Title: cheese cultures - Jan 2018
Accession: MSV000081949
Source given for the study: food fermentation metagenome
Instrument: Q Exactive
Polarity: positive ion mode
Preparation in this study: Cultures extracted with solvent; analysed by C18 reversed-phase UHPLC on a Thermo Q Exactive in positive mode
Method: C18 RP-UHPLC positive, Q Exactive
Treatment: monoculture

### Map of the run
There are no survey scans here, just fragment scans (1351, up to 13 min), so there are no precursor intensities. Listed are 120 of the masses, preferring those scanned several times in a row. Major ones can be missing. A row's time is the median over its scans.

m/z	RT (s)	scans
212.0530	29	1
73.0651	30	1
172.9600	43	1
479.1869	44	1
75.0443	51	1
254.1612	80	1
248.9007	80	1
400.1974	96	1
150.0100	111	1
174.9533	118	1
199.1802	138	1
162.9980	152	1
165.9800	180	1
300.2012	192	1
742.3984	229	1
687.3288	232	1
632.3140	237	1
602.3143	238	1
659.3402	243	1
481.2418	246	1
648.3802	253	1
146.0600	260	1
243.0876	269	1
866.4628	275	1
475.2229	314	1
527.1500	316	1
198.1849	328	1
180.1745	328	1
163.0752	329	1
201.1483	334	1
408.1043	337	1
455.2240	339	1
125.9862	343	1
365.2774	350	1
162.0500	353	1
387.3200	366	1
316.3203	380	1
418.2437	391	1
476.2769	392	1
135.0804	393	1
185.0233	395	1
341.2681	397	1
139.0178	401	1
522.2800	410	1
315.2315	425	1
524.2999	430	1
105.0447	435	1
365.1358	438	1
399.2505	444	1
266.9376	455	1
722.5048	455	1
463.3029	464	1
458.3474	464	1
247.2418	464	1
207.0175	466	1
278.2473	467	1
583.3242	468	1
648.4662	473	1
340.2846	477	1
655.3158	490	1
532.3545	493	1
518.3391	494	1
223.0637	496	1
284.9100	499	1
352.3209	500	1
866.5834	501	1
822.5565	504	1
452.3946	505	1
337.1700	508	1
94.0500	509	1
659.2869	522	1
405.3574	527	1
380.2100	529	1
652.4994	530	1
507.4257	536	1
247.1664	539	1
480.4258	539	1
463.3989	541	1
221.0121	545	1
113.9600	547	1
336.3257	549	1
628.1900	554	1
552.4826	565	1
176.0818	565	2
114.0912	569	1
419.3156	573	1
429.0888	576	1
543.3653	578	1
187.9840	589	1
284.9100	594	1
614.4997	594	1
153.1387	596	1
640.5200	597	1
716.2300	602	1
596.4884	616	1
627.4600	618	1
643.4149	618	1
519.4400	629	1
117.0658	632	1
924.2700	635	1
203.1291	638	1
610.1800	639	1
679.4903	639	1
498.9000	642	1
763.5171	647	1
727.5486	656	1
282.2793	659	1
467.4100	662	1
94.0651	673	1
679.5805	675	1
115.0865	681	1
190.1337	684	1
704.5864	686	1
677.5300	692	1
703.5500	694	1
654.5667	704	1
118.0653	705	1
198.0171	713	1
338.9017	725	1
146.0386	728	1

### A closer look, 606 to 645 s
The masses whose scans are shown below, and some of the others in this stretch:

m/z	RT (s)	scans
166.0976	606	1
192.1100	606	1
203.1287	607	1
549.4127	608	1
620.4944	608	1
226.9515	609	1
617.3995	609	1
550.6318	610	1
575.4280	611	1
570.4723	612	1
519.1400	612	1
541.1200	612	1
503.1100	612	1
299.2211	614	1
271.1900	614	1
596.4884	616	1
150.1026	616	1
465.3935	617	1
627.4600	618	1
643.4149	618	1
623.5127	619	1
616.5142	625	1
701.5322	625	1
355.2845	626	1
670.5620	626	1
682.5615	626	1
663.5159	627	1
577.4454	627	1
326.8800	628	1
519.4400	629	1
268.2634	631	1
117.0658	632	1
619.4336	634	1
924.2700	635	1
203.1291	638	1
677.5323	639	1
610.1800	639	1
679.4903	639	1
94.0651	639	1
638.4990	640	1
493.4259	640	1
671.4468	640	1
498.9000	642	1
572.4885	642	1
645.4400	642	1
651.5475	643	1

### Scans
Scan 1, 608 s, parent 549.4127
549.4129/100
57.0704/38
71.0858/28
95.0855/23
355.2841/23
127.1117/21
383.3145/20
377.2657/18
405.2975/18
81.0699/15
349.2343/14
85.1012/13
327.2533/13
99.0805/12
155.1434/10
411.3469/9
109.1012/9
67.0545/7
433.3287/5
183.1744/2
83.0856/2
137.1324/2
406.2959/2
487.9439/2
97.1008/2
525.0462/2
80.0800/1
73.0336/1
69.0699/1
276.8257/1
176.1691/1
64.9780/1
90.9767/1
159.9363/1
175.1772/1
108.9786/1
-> Ion C31H58NaO6+, likely [M+Na]+ of C31H58O6; structure open. Confidence 1.00. Class: Glycerolipids.
Assigned peaks:
- 57.0704 = C4H9+
- 67.0545 = C5H7+
- 71.0858 = C5H11+
- 81.0699 = C6H9+
- 83.0856 = C6H11+
- 85.1012 = C6H13+
- 95.0855 = C7H11+
- 97.1008 = C7H13+
- 99.0805 = C6H11O+
- 109.1012 = C8H13+
- 127.1117 = C8H15O+
- 137.1324 = C10H17+
- 155.1434 = C10H19O+
- 183.1744 = C12H23O+
- 327.2533 = C19H35O4+
- 349.2343 = C19H34NaO4+
- 355.2841 = C21H39O4+
- 377.2657 = C21H38NaO4+
- 405.2975 = C23H42NaO4+
- 411.3469 = C25H47O4+
- 433.3287 = C25H46NaO4+
- 549.4129 = precursor

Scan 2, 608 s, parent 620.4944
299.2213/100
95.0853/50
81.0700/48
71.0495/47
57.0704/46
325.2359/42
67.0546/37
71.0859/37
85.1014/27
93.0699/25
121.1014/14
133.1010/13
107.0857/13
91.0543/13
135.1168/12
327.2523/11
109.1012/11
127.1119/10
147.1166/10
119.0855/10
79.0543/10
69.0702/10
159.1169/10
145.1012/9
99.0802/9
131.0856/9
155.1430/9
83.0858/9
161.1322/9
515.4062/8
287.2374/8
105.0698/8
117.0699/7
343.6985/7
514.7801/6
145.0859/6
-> Candidate ion formulas, none certain: C34H70NO6S+, score 0.22. Small ions: 161.1322 C12H17+, 159.1169 C12H15+, 155.1430 C10H19O+, 147.1166 C11H15+, 145.1012 C11H13+, 145.0859 C7H13O3+, 135.1168 C10H15+, 133.1010 C10H13+, 131.0856 C10H11+, 127.1119 C8H15O+, 121.1014 C9H13+, 119.0855 C9H11+, 117.0699 C9H9+, 109.1012 C8H13+, 107.0857 C8H11+, 105.0698 C8H9+, 95.0853 C7H11+, 93.0699 C7H9+, 91.0543 C7H7+, 85.1014 C6H13+, 83.0858 C6H11+, 81.0700 C6H9+, 79.0543 C6H7+, 71.0859 C5H11+, 71.0495 C4H7O+, 69.0702 C5H9+, 67.0546 C5H7+, 57.0704 C4H9+.

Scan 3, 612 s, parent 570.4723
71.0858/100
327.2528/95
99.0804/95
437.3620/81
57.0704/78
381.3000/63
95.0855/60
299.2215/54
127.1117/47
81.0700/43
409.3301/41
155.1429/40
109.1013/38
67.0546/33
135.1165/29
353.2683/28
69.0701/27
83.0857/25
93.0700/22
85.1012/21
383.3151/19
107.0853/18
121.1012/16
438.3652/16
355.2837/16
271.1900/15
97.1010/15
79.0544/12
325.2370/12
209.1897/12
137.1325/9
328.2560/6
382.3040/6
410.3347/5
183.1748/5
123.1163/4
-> Level 3: TG 30:1 | C33H60O6 | [M+NH4]+. Only the total of carbons and double bonds is known.
Assigned peaks:
- 57.0704 = C4H9+
- 67.0546 = C5H7+
- 69.0701 = C5H9+
- 71.0858 = C5H11+
- 79.0544 = C6H7+
- 81.0700 = C6H9+
- 83.0857 = C6H11+
- 85.1012 = C6H13+
- 93.0700 = C7H9+
- 95.0855 = C7H11+
- 97.1010 = C7H13+
- 99.0804 = C6H11O+
- 107.0853 = C8H11+
- 109.1013 = C8H13+
- 121.1012 = C9H13+
- 123.1163 = C9H15+
- 127.1117 = C8H15O+
- 135.1165 = C10H15+
- 137.1325 = C10H17+
- 155.1429 = C10H19O+
- 183.1748 = C12H23O+
- 209.1897 = C14H25O+
- 271.1900 = C15H27O4+
- 299.2215 = C17H31O4+
- 325.2370 = C19H33O4+
- 327.2528 = C19H35O4+
- 353.2683 = C21H37O4+
- 355.2837 = C21H39O4+
- 381.3000 = C23H41O4+
- 383.3151 = C23H43O4+
- 409.3301 = C25H45O4+
- 437.3620 = C27H49O4+

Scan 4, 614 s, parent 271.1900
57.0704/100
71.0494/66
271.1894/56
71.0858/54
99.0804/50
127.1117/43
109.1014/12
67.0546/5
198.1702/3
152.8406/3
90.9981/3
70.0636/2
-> Composition C15H27O4+; not identified further. Possibly formed in the source. Confidence 0.98.
Assigned peaks:
- 57.0704 = C4H9+
- 67.0546 = C5H7+
- 71.0494 = C4H7O+
- 71.0858 = C5H11+
- 99.0804 = C6H11O+
- 109.1014 = C8H13+
- 127.1117 = C8H15O+
- 271.1894 = precursor

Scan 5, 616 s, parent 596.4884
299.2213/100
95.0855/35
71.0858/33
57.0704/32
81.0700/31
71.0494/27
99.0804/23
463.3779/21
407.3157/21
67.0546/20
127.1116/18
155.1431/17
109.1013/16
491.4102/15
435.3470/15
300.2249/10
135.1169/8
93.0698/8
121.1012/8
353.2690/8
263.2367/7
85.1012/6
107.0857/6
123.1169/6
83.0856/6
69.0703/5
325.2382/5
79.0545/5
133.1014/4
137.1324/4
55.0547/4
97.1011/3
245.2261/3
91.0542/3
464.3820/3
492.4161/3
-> Level 3: TG 32:2 | C35H62O6 | [M+NH4]+. Sum composition; the individual chains are not resolved.
Assigned peaks:
- 57.0704 = C4H9+
- 67.0546 = C5H7+
- 69.0703 = C5H9+
- 71.0494 = C4H7O+
- 71.0858 = C5H11+
- 79.0545 = C6H7+
- 81.0700 = C6H9+
- 83.0856 = C6H11+
- 85.1012 = C6H13+
- 93.0698 = C7H9+
- 95.0855 = C7H11+
- 99.0804 = C6H11O+
- 107.0857 = C8H11+
- 109.1013 = C8H13+
- 121.1012 = C9H13+
- 123.1169 = C9H15+
- 127.1116 = C8H15O+
- 133.1014 = C10H13+
- 135.1169 = C10H15+
- 155.1431 = C10H19O+
- 263.2367 = C18H31O+
- 299.2213 = C17H31O4+
- 325.2382 = C19H33O4+
- 353.2690 = C21H37O4+
- 407.3157 = C25H43O4+
- 435.3470 = C27H47O4+
- 463.3779 = C29H51O4+
- 491.4102 = C31H55O4+

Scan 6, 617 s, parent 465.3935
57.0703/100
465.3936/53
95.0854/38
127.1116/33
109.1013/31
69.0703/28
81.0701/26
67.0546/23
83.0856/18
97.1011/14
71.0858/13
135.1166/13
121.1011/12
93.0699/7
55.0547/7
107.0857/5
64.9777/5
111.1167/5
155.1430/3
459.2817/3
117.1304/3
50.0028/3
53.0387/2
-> Ion C29H53O4+, likely [M+H-H2O]+ of C29H54O5; structure open. Confidence 0.95. Class: Glycerolipids.
Assigned peaks:
- 55.0547 = C4H7+
- 57.0703 = C4H9+
- 67.0546 = C5H7+
- 69.0703 = C5H9+
- 71.0858 = C5H11+
- 81.0701 = C6H9+
- 83.0856 = C6H11+
- 93.0699 = C7H9+
- 95.0854 = C7H11+
- 97.1011 = C7H13+
- 107.0857 = C8H11+
- 109.1013 = C8H13+
- 111.1167 = C8H15+
- 121.1011 = C9H13+
- 127.1116 = C8H15O+
- 135.1166 = C10H15+
- 465.3936 = precursor

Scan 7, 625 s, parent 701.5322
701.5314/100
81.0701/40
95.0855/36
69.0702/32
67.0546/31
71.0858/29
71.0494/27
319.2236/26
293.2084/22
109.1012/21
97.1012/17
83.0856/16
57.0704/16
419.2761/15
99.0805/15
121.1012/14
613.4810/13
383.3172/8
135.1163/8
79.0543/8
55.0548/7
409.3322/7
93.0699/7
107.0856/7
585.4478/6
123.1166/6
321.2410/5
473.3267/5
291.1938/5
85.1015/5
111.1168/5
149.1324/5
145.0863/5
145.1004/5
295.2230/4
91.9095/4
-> Small ions: 149.1324 C11H17+, 145.1004 C11H13+, 145.0863 C7H13O3+, 135.1163 C10H15+, 123.1166 C9H15+, 121.1012 C9H13+, 111.1168 C8H15+, 109.1012 C8H13+, 107.0856 C8H11+, 99.0805 C6H11O+, 97.1012 C7H13+, 95.0855 C7H11+, 93.0699 C7H9+, 85.1015 C6H13+, 83.0856 C6H11+, 81.0701 C6H9+, 79.0543 C6H7+, 71.0858 C5H11+, 71.0494 C4H7O+, 69.0702 C5H9+, 67.0546 C5H7+, 57.0704 C4H9+, 55.0548 C4H7+.

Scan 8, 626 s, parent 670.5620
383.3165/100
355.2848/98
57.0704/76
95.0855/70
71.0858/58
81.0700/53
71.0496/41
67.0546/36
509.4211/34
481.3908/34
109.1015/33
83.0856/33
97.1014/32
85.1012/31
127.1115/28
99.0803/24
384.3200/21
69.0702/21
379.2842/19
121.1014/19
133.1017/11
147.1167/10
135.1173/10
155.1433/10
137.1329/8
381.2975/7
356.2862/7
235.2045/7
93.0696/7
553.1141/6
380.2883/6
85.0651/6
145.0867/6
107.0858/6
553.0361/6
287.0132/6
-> Ion formula probably C39H76NO7+. Confidence 0.53.
Assigned peaks:
- 57.0704 = C4H9+
- 67.0546 = C5H7+
- 69.0702 = C5H9+
- 71.0496 = C4H7O+
- 71.0858 = C5H11+
- 81.0700 = C6H9+
- 83.0856 = C6H11+
- 85.0651 = C5H9O+
- 85.1012 = C6H13+
- 93.0696 = C7H9+
- 95.0855 = C7H11+
- 97.1014 = C7H13+
- 99.0803 = C6H11O+
- 107.0858 = C8H11+
- 109.1015 = C8H13+
- 121.1014 = C9H13+
- 127.1115 = C8H15O+
- 133.1017 = C10H13+
- 135.1173 = C10H15+
- 137.1329 = C10H17+
- 145.0867 = C7H13O3+
- 147.1167 = C11H15+
- 155.1433 = C10H19O+
- 235.2045 = C16H27O+
- 355.2848 = C21H39O4+
- 383.3165 = C23H43O4+
- 481.3908 = C29H53O5+
- 509.4211 = C31H57O5+

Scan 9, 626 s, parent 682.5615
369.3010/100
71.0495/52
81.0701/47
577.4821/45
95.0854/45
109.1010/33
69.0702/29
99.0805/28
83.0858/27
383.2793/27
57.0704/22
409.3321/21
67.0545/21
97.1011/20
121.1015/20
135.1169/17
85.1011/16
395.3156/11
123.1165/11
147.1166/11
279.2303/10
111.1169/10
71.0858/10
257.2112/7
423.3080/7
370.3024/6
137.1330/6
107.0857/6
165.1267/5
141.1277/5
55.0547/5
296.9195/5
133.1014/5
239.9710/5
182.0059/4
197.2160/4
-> Candidate ion formulas, none certain: C40H76NO7+, score 0.87. The first would be C40H75NO7 as [M+H]+. Assuming C40H76NO7+: assigned ions: 577.4821 C36H65O5+, 409.3321 C25H45O4+, 395.3156 C24H43O4+, 383.2793 C22H39O5+, 369.3010 C22H41O4+, 257.2112 C15H29O3+, 165.1267 C11H17O+, 147.1166 C11H15+, 141.1277 C9H17O+, 137.1330 C10H17+, 135.1169 C10H15+, 133.1014 C10H13+, 123.1165 C9H15+, 121.1015 C9H13+, 111.1169 C8H15+, 109.1010 C8H13+, 107.0857 C8H11+, 99.0805 C6H11O+, 97.1011 C7H13+, 95.0854 C7H11+, 85.1011 C6H13+, 83.0858 C6H11+, 81.0701 C6H9+, 71.0858 C5H11+, 71.0495 C4H7O+, 69.0702 C5H9+, 67.0545 C5H7+, 57.0704 C4H9+, 55.0547 C4H7+.

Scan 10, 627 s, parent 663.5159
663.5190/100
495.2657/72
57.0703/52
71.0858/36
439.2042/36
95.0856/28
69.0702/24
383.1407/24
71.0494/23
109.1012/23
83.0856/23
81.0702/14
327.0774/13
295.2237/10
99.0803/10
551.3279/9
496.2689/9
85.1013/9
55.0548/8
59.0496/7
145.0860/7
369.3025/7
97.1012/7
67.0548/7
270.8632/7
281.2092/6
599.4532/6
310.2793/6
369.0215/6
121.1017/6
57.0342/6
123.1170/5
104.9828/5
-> Small ions: 145.0860 C7H13O3+, 123.1170 C9H15+, 121.1017 C9H13+, 109.1012 C8H13+, 99.0803 C6H11O+, 97.1012 C7H13+, 95.0856 C7H11+, 85.1013 C6H13+, 83.0856 C6H11+, 81.0702 C6H9+, 71.0858 C5H11+, 71.0494 C4H7O+, 69.0702 C5H9+, 67.0548 C5H7+, 59.0496 C3H7O+, 57.0703 C4H9+, 57.0342 C3H5O+, 55.0548 C4H7+.

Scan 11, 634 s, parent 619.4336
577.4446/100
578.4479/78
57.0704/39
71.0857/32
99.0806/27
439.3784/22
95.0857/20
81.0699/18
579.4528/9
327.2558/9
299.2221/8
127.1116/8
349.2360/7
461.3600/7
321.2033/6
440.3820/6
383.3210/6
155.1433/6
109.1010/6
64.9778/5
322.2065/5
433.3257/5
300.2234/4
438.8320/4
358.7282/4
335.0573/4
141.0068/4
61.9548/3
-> Small ions: 155.1433 C10H19O+, 109.1010 C8H13+, 99.0806 C6H11O+, 95.0857 C7H11+, 81.0699 C6H9+, 71.0857 C5H11+, 57.0704 C4H9+.

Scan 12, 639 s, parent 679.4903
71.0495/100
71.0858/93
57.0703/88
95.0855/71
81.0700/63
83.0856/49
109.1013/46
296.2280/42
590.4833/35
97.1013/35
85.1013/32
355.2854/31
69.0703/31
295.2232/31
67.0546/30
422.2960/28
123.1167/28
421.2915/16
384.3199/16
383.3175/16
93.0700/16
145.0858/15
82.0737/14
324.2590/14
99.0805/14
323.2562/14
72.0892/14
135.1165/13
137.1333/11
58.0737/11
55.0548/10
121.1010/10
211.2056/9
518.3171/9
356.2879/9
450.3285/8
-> Small ions: 145.0858 C7H13O3+, 135.1165 C10H15+, 123.1167 C9H15+, 121.1010 C9H13+, 109.1013 C8H13+, 99.0805 C6H11O+, 97.1013 C7H13+, 95.0855 C7H11+, 93.0700 C7H9+, 85.1013 C6H13+, 83.0856 C6H11+, 81.0700 C6H9+, 71.0858 C5H11+, 71.0495 C4H7O+, 69.0703 C5H9+, 67.0546 C5H7+, 57.0703 C4H9+, 55.0548 C4H7+.

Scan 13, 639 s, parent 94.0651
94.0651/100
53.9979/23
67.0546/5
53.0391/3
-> Composition C6H8N+; not identified further.

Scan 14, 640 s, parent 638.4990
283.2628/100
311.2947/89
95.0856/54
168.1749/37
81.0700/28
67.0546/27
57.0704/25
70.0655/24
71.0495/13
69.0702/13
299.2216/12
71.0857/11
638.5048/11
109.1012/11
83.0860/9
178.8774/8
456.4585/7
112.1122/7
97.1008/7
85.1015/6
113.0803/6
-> Candidate ion formulas, none certain: C37H68NO7+, score 0.86. Assuming C37H68NO7+: assigned product ions: 456.4585 C32H58N+, 311.2947 C20H39O2+, 299.2216 C17H31O4+, 283.2628 C18H35O2+, 168.1749 C11H22N+, 112.1122 C7H14N+, 109.1012 C8H13+, 97.1008 C7H13+, 95.0856 C7H11+, 85.1015 C6H13+, 83.0860 C6H11+, 81.0700 C6H9+, 71.0857 C5H11+, 71.0495 C4H7O+, 70.0655 C4H8N+, 69.0702 C5H9+, 67.0546 C5H7+, 57.0704 C4H9+.

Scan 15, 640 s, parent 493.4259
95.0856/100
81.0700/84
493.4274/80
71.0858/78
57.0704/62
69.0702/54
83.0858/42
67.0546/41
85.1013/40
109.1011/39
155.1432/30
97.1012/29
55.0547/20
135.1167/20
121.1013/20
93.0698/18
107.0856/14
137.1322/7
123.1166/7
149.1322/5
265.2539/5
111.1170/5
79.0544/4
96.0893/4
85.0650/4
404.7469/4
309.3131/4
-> Composition C31H57O4+; not identified further. Confidence 1.00. Class: Glycerolipids.
Assigned peaks:
- 55.0547 = C4H7+
- 57.0704 = C4H9+
- 67.0546 = C5H7+
- 69.0702 = C5H9+
- 71.0858 = C5H11+
- 79.0544 = C6H7+
- 81.0700 = C6H9+
- 83.0858 = C6H11+
- 85.0650 = C5H9O+
- 85.1013 = C6H13+
- 93.0698 = C7H9+
- 95.0856 = C7H11+
- 97.1012 = C7H13+
- 107.0856 = C8H11+
- 109.1011 = C8H13+
- 111.1170 = C8H15+
- 121.1013 = C9H13+
- 123.1166 = C9H15+
- 135.1167 = C10H15+
- 137.1322 = C10H17+
- 149.1322 = C11H17+
- 155.1432 = C10H19O+
- 493.4274 = precursor

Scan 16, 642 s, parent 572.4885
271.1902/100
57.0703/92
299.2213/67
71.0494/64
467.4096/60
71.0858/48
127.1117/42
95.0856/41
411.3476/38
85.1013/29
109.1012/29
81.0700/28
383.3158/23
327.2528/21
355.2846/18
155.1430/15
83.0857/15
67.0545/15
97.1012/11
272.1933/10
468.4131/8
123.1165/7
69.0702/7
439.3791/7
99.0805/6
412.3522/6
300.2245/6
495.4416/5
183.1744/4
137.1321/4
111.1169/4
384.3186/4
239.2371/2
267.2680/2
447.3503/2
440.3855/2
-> Level 3: TG 30:0 | C33H62O6 | [M+NH4]+. Sum composition; the individual chains are not resolved.
Assigned peaks:
- 57.0703 = C4H9+
- 67.0545 = C5H7+
- 69.0702 = C5H9+
- 71.0494 = C4H7O+
- 71.0858 = C5H11+
- 81.0700 = C6H9+
- 83.0857 = C6H11+
- 85.1013 = C6H13+
- 95.0856 = C7H11+
- 97.1012 = C7H13+
- 99.0805 = C6H11O+
- 109.1012 = C8H13+
- 111.1169 = C8H15+
- 123.1165 = C9H15+
- 127.1117 = C8H15O+
- 137.1321 = C10H17+
- 155.1430 = C10H19O+
- 183.1744 = C12H23O+
- 271.1902 = C15H27O4+
- 299.2213 = C17H31O4+
- 327.2528 = C19H35O4+
- 355.2846 = C21H39O4+
- 383.3158 = C23H43O4+
- 411.3476 = C25H47O4+
- 439.3791 = C27H51O4+
- 467.4096 = C29H55O4+
- 495.4416 = C31H59O4+

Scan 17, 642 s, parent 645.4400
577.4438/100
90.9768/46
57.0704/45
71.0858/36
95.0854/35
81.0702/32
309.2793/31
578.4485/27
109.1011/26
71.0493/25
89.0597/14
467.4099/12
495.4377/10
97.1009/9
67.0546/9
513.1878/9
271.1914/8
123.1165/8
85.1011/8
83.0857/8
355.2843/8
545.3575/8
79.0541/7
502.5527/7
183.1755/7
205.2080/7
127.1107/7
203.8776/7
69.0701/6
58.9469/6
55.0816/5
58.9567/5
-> Small ions: 123.1165 C9H15+, 109.1011 C8H13+, 97.1009 C7H13+, 95.0854 C7H11+, 89.0597 C4H9O2+, 85.1011 C6H13+, 83.0857 C6H11+, 81.0702 C6H9+, 79.0541 C6H7+, 71.0858 C5H11+, 71.0493 C4H7O+, 69.0701 C5H9+, 67.0546 C5H7+, 57.0704 C4H9+.

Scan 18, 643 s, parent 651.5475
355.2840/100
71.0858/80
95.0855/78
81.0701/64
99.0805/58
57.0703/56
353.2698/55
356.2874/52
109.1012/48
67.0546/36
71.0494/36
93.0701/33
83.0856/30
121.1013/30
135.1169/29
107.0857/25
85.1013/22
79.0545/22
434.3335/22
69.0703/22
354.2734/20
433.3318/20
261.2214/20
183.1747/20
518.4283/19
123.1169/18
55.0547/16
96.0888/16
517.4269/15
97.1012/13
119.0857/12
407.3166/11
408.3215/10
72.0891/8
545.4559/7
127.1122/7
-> Small ions: 135.1169 C10H15+, 127.1122 C8H15O+, 123.1169 C9H15+, 121.1013 C9H13+, 119.0857 C9H11+, 109.1012 C8H13+, 107.0857 C8H11+, 99.0805 C6H11O+, 97.1012 C7H13+, 95.0855 C7H11+, 93.0701 C7H9+, 85.1013 C6H13+, 83.0856 C6H11+, 81.0701 C6H9+, 79.0545 C6H7+, 71.0858 C5H11+, 71.0494 C4H7O+, 69.0703 C5H9+, 67.0546 C5H7+, 57.0703 C4H9+, 55.0547 C4H7+.

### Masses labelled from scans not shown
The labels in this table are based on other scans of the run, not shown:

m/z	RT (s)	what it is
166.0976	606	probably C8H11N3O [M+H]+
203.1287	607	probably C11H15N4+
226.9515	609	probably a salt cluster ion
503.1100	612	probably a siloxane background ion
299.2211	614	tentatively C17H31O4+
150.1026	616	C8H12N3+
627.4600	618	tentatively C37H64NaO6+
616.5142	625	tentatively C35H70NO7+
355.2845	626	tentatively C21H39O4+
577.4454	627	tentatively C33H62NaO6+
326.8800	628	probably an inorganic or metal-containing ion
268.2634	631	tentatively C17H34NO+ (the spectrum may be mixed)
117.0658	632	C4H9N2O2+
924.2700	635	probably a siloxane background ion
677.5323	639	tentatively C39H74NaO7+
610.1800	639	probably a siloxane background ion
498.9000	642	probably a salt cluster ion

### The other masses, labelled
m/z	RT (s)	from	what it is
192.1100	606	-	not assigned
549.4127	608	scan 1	probably C31H58O6 [M+Na]+
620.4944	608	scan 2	not assigned
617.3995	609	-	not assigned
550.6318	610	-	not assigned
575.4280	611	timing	probably [M+Na]+ of the molecule that gives 570.4723 (TG 30:1)
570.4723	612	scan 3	TG 30:1, C33H60O6 [M+NH4]+
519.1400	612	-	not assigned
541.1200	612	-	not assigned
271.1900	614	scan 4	C15H27O4+
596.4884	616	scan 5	TG 32:2, C35H62O6 [M+NH4]+
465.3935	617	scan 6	probably C29H54O5 [M+H-H2O]+
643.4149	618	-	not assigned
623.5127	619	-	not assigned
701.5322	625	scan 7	not assigned
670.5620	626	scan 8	tentatively C39H76NO7+
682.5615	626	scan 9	not assigned
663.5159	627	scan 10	not assigned
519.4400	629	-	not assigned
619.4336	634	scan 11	not assigned
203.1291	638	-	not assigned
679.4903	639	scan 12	not assigned
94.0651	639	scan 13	probably C6H8N+
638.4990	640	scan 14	not assigned
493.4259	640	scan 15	C31H57O4+
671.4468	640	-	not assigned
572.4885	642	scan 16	TG 30:0, C33H62O6 [M+NH4]+
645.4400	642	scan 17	not assigned
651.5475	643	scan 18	not assigned

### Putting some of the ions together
- At 612 s, 2 masses probably come from one molecule, TG 30:1 (C33H60O6): 570.4723 [M+NH4]+ and 575.4280 [M+Na]+.